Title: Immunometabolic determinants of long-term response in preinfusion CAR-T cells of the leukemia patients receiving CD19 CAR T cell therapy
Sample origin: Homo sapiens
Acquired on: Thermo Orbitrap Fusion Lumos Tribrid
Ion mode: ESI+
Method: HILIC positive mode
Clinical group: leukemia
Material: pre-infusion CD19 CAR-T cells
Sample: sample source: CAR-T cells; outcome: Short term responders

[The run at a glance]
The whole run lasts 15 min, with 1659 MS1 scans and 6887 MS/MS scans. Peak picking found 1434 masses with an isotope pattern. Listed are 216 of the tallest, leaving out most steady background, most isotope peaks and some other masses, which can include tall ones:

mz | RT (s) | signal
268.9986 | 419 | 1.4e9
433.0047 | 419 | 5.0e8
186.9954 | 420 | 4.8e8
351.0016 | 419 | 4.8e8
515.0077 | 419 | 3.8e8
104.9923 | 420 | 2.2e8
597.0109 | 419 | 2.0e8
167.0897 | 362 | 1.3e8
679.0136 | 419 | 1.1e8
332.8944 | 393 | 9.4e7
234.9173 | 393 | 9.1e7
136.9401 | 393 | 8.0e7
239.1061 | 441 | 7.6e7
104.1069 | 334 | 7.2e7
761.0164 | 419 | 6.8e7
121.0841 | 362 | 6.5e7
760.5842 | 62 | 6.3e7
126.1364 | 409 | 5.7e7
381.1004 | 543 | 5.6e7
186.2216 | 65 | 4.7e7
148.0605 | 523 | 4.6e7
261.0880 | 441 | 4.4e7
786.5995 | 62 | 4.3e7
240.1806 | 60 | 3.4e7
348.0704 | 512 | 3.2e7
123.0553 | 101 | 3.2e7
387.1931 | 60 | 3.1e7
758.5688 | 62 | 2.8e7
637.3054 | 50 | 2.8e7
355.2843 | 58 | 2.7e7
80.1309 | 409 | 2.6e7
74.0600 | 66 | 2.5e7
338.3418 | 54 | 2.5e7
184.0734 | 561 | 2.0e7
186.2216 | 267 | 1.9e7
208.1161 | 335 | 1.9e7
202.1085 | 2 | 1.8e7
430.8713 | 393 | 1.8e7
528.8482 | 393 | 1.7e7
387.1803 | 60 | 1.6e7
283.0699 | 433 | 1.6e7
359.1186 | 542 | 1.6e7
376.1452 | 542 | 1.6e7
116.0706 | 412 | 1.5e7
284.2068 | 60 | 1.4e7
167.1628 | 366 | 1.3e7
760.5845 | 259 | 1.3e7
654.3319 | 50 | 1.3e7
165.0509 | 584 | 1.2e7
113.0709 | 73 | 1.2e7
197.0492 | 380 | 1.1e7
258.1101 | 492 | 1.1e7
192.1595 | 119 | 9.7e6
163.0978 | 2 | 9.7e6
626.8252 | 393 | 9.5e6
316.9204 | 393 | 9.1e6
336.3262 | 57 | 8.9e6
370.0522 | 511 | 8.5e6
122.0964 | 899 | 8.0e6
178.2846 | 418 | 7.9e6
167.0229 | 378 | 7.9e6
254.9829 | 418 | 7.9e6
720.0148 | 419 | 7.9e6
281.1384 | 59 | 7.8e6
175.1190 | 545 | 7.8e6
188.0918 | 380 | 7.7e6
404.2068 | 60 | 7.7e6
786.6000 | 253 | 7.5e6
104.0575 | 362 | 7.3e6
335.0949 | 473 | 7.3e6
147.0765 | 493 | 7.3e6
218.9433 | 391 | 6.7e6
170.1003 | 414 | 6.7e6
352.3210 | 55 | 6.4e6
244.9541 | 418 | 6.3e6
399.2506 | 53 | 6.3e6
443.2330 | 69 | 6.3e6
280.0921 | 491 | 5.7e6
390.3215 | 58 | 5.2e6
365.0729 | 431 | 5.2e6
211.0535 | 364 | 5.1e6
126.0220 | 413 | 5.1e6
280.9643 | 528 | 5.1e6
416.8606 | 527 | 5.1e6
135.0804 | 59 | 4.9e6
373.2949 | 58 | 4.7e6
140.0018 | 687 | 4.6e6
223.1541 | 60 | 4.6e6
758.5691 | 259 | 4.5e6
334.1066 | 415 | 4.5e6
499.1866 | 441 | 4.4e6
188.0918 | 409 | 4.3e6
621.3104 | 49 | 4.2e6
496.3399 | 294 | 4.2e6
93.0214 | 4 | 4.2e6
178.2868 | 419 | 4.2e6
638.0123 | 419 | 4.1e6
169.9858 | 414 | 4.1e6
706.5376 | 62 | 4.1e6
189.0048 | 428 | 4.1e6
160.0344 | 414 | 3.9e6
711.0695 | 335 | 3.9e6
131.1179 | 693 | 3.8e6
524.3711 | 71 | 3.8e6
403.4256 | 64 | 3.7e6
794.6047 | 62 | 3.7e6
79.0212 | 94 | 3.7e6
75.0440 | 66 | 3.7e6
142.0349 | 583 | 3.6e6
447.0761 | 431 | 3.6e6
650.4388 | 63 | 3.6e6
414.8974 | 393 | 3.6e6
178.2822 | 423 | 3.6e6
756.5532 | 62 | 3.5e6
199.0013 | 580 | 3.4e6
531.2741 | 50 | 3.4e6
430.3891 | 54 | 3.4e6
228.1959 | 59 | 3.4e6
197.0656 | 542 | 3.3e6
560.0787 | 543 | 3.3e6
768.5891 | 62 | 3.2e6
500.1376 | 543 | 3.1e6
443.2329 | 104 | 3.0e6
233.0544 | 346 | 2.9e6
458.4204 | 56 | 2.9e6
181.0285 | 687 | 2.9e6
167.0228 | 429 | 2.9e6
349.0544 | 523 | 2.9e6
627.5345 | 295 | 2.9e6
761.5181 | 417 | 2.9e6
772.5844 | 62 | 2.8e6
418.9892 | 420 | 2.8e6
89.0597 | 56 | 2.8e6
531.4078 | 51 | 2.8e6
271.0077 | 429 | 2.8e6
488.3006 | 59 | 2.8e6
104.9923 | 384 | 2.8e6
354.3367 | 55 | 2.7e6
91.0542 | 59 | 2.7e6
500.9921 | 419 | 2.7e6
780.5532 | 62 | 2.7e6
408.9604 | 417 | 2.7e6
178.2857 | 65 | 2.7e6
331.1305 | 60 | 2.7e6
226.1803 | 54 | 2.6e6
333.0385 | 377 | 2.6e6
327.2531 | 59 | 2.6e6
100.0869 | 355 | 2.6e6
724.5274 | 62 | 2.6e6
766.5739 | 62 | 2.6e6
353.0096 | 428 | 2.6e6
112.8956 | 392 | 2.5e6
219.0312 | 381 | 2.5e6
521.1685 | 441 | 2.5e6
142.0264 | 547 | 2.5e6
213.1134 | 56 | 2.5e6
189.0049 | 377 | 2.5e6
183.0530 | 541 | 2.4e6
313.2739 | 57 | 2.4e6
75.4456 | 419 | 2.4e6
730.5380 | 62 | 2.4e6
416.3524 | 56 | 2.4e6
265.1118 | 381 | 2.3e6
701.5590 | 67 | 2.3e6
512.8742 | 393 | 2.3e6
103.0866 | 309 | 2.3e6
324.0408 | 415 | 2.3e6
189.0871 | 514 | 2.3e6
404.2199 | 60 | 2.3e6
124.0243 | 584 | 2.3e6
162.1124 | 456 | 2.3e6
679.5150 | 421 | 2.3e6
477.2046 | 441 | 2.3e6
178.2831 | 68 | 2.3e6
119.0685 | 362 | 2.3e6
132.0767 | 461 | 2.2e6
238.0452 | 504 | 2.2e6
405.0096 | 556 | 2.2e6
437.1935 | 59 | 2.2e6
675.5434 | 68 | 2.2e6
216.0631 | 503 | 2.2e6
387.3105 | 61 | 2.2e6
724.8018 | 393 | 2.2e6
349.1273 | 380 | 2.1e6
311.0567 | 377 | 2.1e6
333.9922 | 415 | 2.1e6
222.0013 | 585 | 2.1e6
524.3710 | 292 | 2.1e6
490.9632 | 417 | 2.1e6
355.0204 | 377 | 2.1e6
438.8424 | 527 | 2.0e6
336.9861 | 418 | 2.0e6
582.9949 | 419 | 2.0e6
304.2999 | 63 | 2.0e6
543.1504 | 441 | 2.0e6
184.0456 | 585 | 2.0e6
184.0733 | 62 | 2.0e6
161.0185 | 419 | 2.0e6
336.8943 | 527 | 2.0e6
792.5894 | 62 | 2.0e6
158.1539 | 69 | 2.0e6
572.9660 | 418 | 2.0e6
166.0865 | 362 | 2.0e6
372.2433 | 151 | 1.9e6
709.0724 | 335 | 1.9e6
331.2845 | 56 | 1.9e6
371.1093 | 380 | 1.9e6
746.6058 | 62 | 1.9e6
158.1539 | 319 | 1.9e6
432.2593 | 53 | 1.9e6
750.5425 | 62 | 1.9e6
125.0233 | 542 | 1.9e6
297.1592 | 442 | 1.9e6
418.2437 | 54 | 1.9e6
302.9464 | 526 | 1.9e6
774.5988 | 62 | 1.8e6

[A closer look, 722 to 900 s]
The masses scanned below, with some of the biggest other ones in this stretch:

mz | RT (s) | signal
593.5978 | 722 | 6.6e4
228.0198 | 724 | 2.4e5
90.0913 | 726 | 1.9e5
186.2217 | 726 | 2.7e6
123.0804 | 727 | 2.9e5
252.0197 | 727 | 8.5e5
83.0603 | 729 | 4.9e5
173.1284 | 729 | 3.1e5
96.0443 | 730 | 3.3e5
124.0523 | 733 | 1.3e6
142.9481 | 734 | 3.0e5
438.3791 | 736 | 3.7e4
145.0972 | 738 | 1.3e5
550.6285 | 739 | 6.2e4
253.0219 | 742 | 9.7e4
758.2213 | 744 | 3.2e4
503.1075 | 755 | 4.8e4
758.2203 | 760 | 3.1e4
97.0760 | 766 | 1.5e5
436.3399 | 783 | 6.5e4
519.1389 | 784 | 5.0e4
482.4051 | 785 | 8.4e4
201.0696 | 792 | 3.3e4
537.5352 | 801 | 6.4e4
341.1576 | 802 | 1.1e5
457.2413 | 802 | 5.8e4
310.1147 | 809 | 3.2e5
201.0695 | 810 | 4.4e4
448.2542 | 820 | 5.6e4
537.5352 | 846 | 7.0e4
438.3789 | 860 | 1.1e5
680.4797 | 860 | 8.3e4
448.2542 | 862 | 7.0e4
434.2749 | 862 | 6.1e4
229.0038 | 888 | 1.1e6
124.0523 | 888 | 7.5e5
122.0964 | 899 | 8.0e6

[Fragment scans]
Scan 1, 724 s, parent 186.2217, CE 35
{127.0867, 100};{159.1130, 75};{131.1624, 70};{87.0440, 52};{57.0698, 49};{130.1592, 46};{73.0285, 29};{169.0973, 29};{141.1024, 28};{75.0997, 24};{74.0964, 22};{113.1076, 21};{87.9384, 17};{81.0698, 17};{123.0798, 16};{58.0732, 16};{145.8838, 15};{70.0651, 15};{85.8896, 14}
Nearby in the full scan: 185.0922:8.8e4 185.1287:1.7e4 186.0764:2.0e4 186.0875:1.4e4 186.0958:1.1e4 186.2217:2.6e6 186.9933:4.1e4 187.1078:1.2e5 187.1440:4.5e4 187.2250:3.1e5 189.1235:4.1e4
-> The ion is C12H28N+. Some main peaks are unassigned, so the spectrum may be mixed.

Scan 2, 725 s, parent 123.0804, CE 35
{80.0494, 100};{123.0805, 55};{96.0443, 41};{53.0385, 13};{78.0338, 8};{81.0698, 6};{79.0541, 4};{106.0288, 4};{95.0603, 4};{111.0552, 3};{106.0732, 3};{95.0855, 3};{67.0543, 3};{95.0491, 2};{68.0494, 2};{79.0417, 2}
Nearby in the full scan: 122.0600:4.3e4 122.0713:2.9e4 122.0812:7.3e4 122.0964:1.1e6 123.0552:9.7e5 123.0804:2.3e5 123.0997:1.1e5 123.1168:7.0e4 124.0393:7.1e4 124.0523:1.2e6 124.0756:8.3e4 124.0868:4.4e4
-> Ion formula probably C8H11O+. This scan alone may not settle the call. The spectrum may be mixed.

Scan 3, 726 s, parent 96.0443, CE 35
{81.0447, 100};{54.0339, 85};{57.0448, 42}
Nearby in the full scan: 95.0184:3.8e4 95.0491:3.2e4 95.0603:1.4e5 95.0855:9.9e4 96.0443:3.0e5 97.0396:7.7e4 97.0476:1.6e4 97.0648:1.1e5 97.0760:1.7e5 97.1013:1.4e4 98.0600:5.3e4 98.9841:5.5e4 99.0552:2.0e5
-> The ion is C5H6NO+. This scan alone may not settle the call. Some main peaks are unassigned, so the spectrum may be mixed.

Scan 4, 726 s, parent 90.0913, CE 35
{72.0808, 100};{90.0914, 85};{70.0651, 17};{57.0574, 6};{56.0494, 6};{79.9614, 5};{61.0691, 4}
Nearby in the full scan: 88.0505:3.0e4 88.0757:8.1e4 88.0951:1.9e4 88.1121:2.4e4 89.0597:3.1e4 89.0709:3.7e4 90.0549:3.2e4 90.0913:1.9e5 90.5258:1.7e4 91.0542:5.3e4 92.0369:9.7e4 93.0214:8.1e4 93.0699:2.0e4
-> [M+H]+ of C4H11NO; best candidate, uncertain: Dimethylethanolamine, CN(C)CCO. (p = 0.67). Class: Organonitrogen compounds.
Fragment ions: 56.0494 C3H6N+; 72.0808 C4H10N+; 90.0914 C4H12NO+ precursor
Chance of each structure for C4H11NO [M+H]+: Dimethylethanolamine, CN(C)CCO 67%; something else 33%

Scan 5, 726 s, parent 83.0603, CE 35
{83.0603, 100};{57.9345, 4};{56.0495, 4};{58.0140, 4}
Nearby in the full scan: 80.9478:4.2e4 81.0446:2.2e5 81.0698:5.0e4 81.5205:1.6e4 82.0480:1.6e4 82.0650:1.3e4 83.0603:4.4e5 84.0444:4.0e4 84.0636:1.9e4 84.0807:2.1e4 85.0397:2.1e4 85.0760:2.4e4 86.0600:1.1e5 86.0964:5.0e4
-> Likely formula C4H6N2 ([M+H]+, ion C4H7N2+).

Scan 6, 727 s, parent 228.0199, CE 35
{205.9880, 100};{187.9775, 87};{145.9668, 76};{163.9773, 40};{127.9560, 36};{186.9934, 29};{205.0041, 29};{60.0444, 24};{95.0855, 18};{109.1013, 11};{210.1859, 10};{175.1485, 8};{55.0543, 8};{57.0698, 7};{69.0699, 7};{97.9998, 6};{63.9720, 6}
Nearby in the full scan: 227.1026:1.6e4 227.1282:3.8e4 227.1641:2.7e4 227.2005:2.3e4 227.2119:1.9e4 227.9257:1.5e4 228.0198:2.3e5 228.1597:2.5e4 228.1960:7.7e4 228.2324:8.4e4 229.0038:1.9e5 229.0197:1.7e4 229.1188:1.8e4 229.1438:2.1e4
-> Likely inorganic or metal-containing ion. (p = 0.80)

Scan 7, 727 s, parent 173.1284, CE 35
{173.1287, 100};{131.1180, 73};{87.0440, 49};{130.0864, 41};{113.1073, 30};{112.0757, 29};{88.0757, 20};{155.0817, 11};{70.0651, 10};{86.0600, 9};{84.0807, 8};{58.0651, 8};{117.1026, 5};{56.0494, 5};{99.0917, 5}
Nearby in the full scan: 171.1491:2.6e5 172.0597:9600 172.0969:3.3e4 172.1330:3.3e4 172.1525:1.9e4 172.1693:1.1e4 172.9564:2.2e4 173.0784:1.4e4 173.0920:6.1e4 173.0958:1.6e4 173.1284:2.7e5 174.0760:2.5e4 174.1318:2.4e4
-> Tentatively 1-[4-(2-hydroxyethyl)piperazin-1-yl]ethanone, CC(=O)N1CCN(CCO)CC1 or a related isomer (C8H16N2O2, [M+H]+). (p = 0.51).
Fragment ions: 56.0494 C3H6N+; 58.0651 C3H8N+; 70.0651 C4H8N+; 84.0807 C5H10N+; 86.0600 C4H8NO+; 87.0440 C4H7O2+; 88.0757 C4H10NO+; 99.0917 C5H11N2+; 112.0757 C6H10NO+; 113.1073 C6H13N2+; 117.1026 C5H13N2O+; 130.0864 C6H12NO2+; 131.1180 C6H15N2O+; 173.1287 C8H17N2O2+ precursor
Chance of each structure for C8H16N2O2 [M+H]+: 1-[4-(2-hydroxyethyl)piperazin-1-yl]ethanone, CC(=O)N1CCN(CCO)CC1 40%; 2-piperazin-1-ylethyl acetate, CC(=O)OCCN1CCNCC1 11%; something else 49%

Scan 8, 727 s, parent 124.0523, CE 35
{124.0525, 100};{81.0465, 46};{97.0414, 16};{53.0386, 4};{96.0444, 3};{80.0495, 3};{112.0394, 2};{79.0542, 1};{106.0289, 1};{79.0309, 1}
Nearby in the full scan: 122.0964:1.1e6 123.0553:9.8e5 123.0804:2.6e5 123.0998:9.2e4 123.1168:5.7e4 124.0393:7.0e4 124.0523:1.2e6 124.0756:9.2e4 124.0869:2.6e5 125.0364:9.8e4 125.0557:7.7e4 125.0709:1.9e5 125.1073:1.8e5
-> Ranked ion formulas (unconfirmed): C3H11NO2P+ 0.10. Losses from the precursor: HCN to 97.0414, HNCO to 81.0465. Fragments with one fitting formula: 96.0444 C5H6NO+, 80.0495 C5H6N+, 53.0386 C4H5+.

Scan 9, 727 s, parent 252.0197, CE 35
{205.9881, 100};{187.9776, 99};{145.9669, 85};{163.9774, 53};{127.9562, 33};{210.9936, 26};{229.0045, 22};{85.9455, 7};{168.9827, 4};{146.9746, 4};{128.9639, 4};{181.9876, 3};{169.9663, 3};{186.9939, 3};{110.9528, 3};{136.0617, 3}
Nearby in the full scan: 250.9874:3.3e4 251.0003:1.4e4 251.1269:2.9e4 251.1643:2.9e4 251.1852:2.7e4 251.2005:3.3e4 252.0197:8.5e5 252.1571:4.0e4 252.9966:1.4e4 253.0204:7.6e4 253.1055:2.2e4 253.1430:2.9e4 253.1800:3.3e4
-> Likely inorganic or metal-containing ion. (p = 0.80)

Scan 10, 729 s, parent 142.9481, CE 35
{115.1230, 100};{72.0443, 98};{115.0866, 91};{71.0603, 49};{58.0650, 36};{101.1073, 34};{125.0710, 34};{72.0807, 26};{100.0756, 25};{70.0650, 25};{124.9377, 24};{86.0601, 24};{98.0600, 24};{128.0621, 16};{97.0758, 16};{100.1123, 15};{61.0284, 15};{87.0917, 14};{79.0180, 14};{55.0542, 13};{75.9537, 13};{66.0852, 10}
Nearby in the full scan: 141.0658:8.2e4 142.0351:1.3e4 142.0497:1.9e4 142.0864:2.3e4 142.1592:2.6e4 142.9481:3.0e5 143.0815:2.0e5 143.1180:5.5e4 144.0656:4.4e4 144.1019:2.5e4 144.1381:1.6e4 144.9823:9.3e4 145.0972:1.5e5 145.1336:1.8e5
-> Losses from the precursor: H2O to 124.9377.

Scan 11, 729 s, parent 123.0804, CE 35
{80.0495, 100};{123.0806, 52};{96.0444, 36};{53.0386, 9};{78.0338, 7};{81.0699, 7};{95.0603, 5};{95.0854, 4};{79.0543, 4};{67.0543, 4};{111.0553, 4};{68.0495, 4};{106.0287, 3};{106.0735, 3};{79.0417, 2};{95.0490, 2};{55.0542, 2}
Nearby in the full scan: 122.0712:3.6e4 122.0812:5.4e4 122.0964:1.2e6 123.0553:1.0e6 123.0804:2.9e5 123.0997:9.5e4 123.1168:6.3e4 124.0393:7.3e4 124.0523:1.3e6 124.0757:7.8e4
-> Ion formula probably C8H11O+. This scan alone may not settle the call. The spectrum may be mixed.

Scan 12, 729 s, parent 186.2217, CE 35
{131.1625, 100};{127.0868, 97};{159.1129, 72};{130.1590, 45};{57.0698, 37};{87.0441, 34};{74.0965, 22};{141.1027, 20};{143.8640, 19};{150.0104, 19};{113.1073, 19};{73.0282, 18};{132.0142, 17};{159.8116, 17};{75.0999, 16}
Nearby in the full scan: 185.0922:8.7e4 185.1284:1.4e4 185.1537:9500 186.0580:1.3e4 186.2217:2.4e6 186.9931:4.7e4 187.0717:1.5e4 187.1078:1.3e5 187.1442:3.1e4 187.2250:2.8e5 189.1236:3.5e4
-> The ion is C12H28N+. Some main peaks are unassigned, so the spectrum may be mixed.

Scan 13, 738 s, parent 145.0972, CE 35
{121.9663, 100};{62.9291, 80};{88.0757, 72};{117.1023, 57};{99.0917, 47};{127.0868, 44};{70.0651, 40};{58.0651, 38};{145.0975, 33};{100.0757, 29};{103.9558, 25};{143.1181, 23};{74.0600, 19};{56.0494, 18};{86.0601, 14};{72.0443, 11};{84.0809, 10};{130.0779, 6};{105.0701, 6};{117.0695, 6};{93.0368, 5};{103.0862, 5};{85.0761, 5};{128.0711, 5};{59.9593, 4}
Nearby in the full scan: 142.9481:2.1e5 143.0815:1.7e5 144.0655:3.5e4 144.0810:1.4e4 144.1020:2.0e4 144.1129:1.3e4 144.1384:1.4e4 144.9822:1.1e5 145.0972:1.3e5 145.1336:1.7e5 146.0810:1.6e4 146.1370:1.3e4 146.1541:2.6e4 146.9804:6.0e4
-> Likely formula C6H12N2O2 ([M+H]+, ion C6H13N2O2+). (p = 0.93) The spectrum may be mixed.
Fragment ions: 56.0494 C3H6N+; 58.0651 C3H8N+; 70.0651 C4H8N+; 72.0443 C3H6NO+; 74.0600 C3H8NO+; 84.0809 C5H10N+; 85.0761 C4H9N2+; 86.0601 C4H8NO+; 88.0757 C4H10NO+; 99.0917 C5H11N2+; 100.0757 C5H10NO+; 103.0862 C4H11N2O+; 117.1023 C5H13N2O+; 127.0868 C6H11N2O+; 128.0711 C6H10NO2+; 145.0975 C6H13N2O2+ precursor
Chance of each structure for C6H12N2O2 [M+H]+: 1-(2-hydroxyethyl)piperazin-2-one, O=C1CNCCN1CCO 10%; 4-(2-hydroxyethyl)piperazin-2-one, O=C1CN(CCO)CCN1 4%; something else 86%

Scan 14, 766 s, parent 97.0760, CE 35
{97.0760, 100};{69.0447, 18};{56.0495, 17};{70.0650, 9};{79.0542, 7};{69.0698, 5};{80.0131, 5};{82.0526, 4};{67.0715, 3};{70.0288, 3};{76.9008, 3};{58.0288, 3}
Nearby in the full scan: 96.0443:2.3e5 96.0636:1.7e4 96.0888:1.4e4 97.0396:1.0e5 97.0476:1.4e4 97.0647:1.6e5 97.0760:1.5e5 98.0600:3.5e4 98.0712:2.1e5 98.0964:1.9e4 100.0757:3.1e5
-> The ion is C5H9N2+. This scan alone may not settle the call. (p = 0.98) The spectrum may be mixed.
Fragment ions: 56.0495 C3H6N+; 69.0447 C3H5N2+; 70.0650 C4H8N+; 97.0760 C5H9N2+ precursor

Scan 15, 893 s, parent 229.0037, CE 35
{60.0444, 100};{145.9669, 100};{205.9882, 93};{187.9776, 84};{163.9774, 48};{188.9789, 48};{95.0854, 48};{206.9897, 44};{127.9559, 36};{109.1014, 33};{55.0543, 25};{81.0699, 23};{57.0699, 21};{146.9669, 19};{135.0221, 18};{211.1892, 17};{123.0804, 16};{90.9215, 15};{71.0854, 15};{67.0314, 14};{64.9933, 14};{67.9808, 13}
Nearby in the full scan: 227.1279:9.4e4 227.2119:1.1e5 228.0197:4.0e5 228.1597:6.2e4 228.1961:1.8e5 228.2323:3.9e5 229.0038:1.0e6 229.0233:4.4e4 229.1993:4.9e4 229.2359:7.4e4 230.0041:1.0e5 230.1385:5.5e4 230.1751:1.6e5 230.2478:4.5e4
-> Likely inorganic or metal-containing ion. This scan alone may not settle the call. (p = 0.78)

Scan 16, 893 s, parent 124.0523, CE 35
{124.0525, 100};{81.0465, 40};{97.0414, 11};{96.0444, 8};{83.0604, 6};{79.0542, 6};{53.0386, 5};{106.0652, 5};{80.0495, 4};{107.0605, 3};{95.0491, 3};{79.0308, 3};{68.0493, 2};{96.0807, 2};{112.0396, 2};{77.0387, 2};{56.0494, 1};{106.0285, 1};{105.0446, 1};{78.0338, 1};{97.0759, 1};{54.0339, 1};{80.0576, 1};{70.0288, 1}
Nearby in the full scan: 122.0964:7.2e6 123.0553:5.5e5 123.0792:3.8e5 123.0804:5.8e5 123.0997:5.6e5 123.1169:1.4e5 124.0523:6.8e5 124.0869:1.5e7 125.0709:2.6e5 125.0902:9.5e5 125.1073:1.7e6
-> Losses from the precursor: HNCO to 81.0465. Fragments with one fitting formula: 96.0444 C5H6NO+, 95.0491 C6H7O+, 80.0495 C5H6N+, 79.0542 C6H7+, 68.0493 C4H6N+, 53.0386 C4H5+. The spectrum may be mixed.

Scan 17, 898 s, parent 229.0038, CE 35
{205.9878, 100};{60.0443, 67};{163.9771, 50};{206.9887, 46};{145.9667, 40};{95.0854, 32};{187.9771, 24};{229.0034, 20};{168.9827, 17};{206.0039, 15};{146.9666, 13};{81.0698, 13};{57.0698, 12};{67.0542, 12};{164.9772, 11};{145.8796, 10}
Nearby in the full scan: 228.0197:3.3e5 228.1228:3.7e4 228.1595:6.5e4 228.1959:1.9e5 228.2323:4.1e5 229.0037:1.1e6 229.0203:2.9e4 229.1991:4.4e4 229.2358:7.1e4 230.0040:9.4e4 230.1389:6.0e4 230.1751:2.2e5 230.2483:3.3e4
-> Likely inorganic or metal-containing ion. (p = 0.80)

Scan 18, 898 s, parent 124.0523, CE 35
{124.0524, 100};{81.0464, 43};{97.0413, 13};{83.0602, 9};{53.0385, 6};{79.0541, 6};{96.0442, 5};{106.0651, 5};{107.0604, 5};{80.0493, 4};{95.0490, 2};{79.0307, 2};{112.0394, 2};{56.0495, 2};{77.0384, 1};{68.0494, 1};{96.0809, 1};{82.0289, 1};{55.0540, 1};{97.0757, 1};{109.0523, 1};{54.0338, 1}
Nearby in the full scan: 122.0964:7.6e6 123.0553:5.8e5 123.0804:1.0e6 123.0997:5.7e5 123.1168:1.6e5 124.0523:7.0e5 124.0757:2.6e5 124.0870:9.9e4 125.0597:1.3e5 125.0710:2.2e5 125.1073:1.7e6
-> Losses from the precursor: HCN to 97.0413, HNCO to 81.0464. Fragments with one fitting formula: 96.0442 C5H6NO+, 95.0490 C6H7O+, 80.0493 C5H6N+, 79.0541 C6H7+, 53.0385 C4H5+.

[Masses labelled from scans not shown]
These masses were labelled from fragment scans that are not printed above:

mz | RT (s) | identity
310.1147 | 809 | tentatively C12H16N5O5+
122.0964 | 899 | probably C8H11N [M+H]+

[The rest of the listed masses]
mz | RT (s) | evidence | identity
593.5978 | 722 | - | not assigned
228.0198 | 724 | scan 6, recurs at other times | probably an inorganic or metal-containing ion (perhaps background, or a peak's tail)
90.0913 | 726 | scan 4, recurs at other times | tentatively Dimethylethanolamine, C4H11NO [M+H]+ (perhaps background, or a peak's tail)
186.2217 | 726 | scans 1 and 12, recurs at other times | probably C12H28N+ (the spectrum may be mixed) (perhaps background, or a peak's tail)
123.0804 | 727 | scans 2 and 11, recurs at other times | tentatively C8H11O+ (the spectrum may be mixed) (perhaps background, or a peak's tail)
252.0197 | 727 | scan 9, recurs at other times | probably an inorganic or metal-containing ion (perhaps background, or a peak's tail)
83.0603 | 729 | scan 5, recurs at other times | probably C4H6N2 [M+H]+ (perhaps background, or a peak's tail)
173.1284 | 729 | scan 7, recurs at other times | tentatively 1-[4-(2-hydroxyethyl)piperazin-1-yl]ethanone or an isomer, C8H16N2O2 [M+H]+ (perhaps background, or a peak's tail)
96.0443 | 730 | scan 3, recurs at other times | probably C5H6NO+ (the spectrum may be mixed) (perhaps background, or a peak's tail)
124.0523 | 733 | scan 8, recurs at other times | not assigned (perhaps background, or a peak's tail)
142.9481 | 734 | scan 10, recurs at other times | not assigned (perhaps background, or a peak's tail)
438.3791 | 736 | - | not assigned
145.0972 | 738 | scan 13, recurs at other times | probably C6H12N2O2 [M+H]+ (the spectrum may be mixed) (perhaps background, or a peak's tail)
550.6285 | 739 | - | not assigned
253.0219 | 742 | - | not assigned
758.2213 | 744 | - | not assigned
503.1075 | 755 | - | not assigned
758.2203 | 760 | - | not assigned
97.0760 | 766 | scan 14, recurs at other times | probably C5H9N2+ (the spectrum may be mixed) (perhaps background, or a peak's tail)
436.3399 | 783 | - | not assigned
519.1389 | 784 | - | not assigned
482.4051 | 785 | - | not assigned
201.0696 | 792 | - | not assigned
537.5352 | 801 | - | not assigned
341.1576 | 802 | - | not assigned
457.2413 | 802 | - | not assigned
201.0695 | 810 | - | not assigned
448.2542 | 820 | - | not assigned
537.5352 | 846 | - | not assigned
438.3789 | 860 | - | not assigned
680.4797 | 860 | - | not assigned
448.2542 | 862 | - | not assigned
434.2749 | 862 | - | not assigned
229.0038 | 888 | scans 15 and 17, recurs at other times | probably an inorganic or metal-containing ion (perhaps background, or a peak's tail)
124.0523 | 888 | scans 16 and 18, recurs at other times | not assigned (perhaps background, or a peak's tail)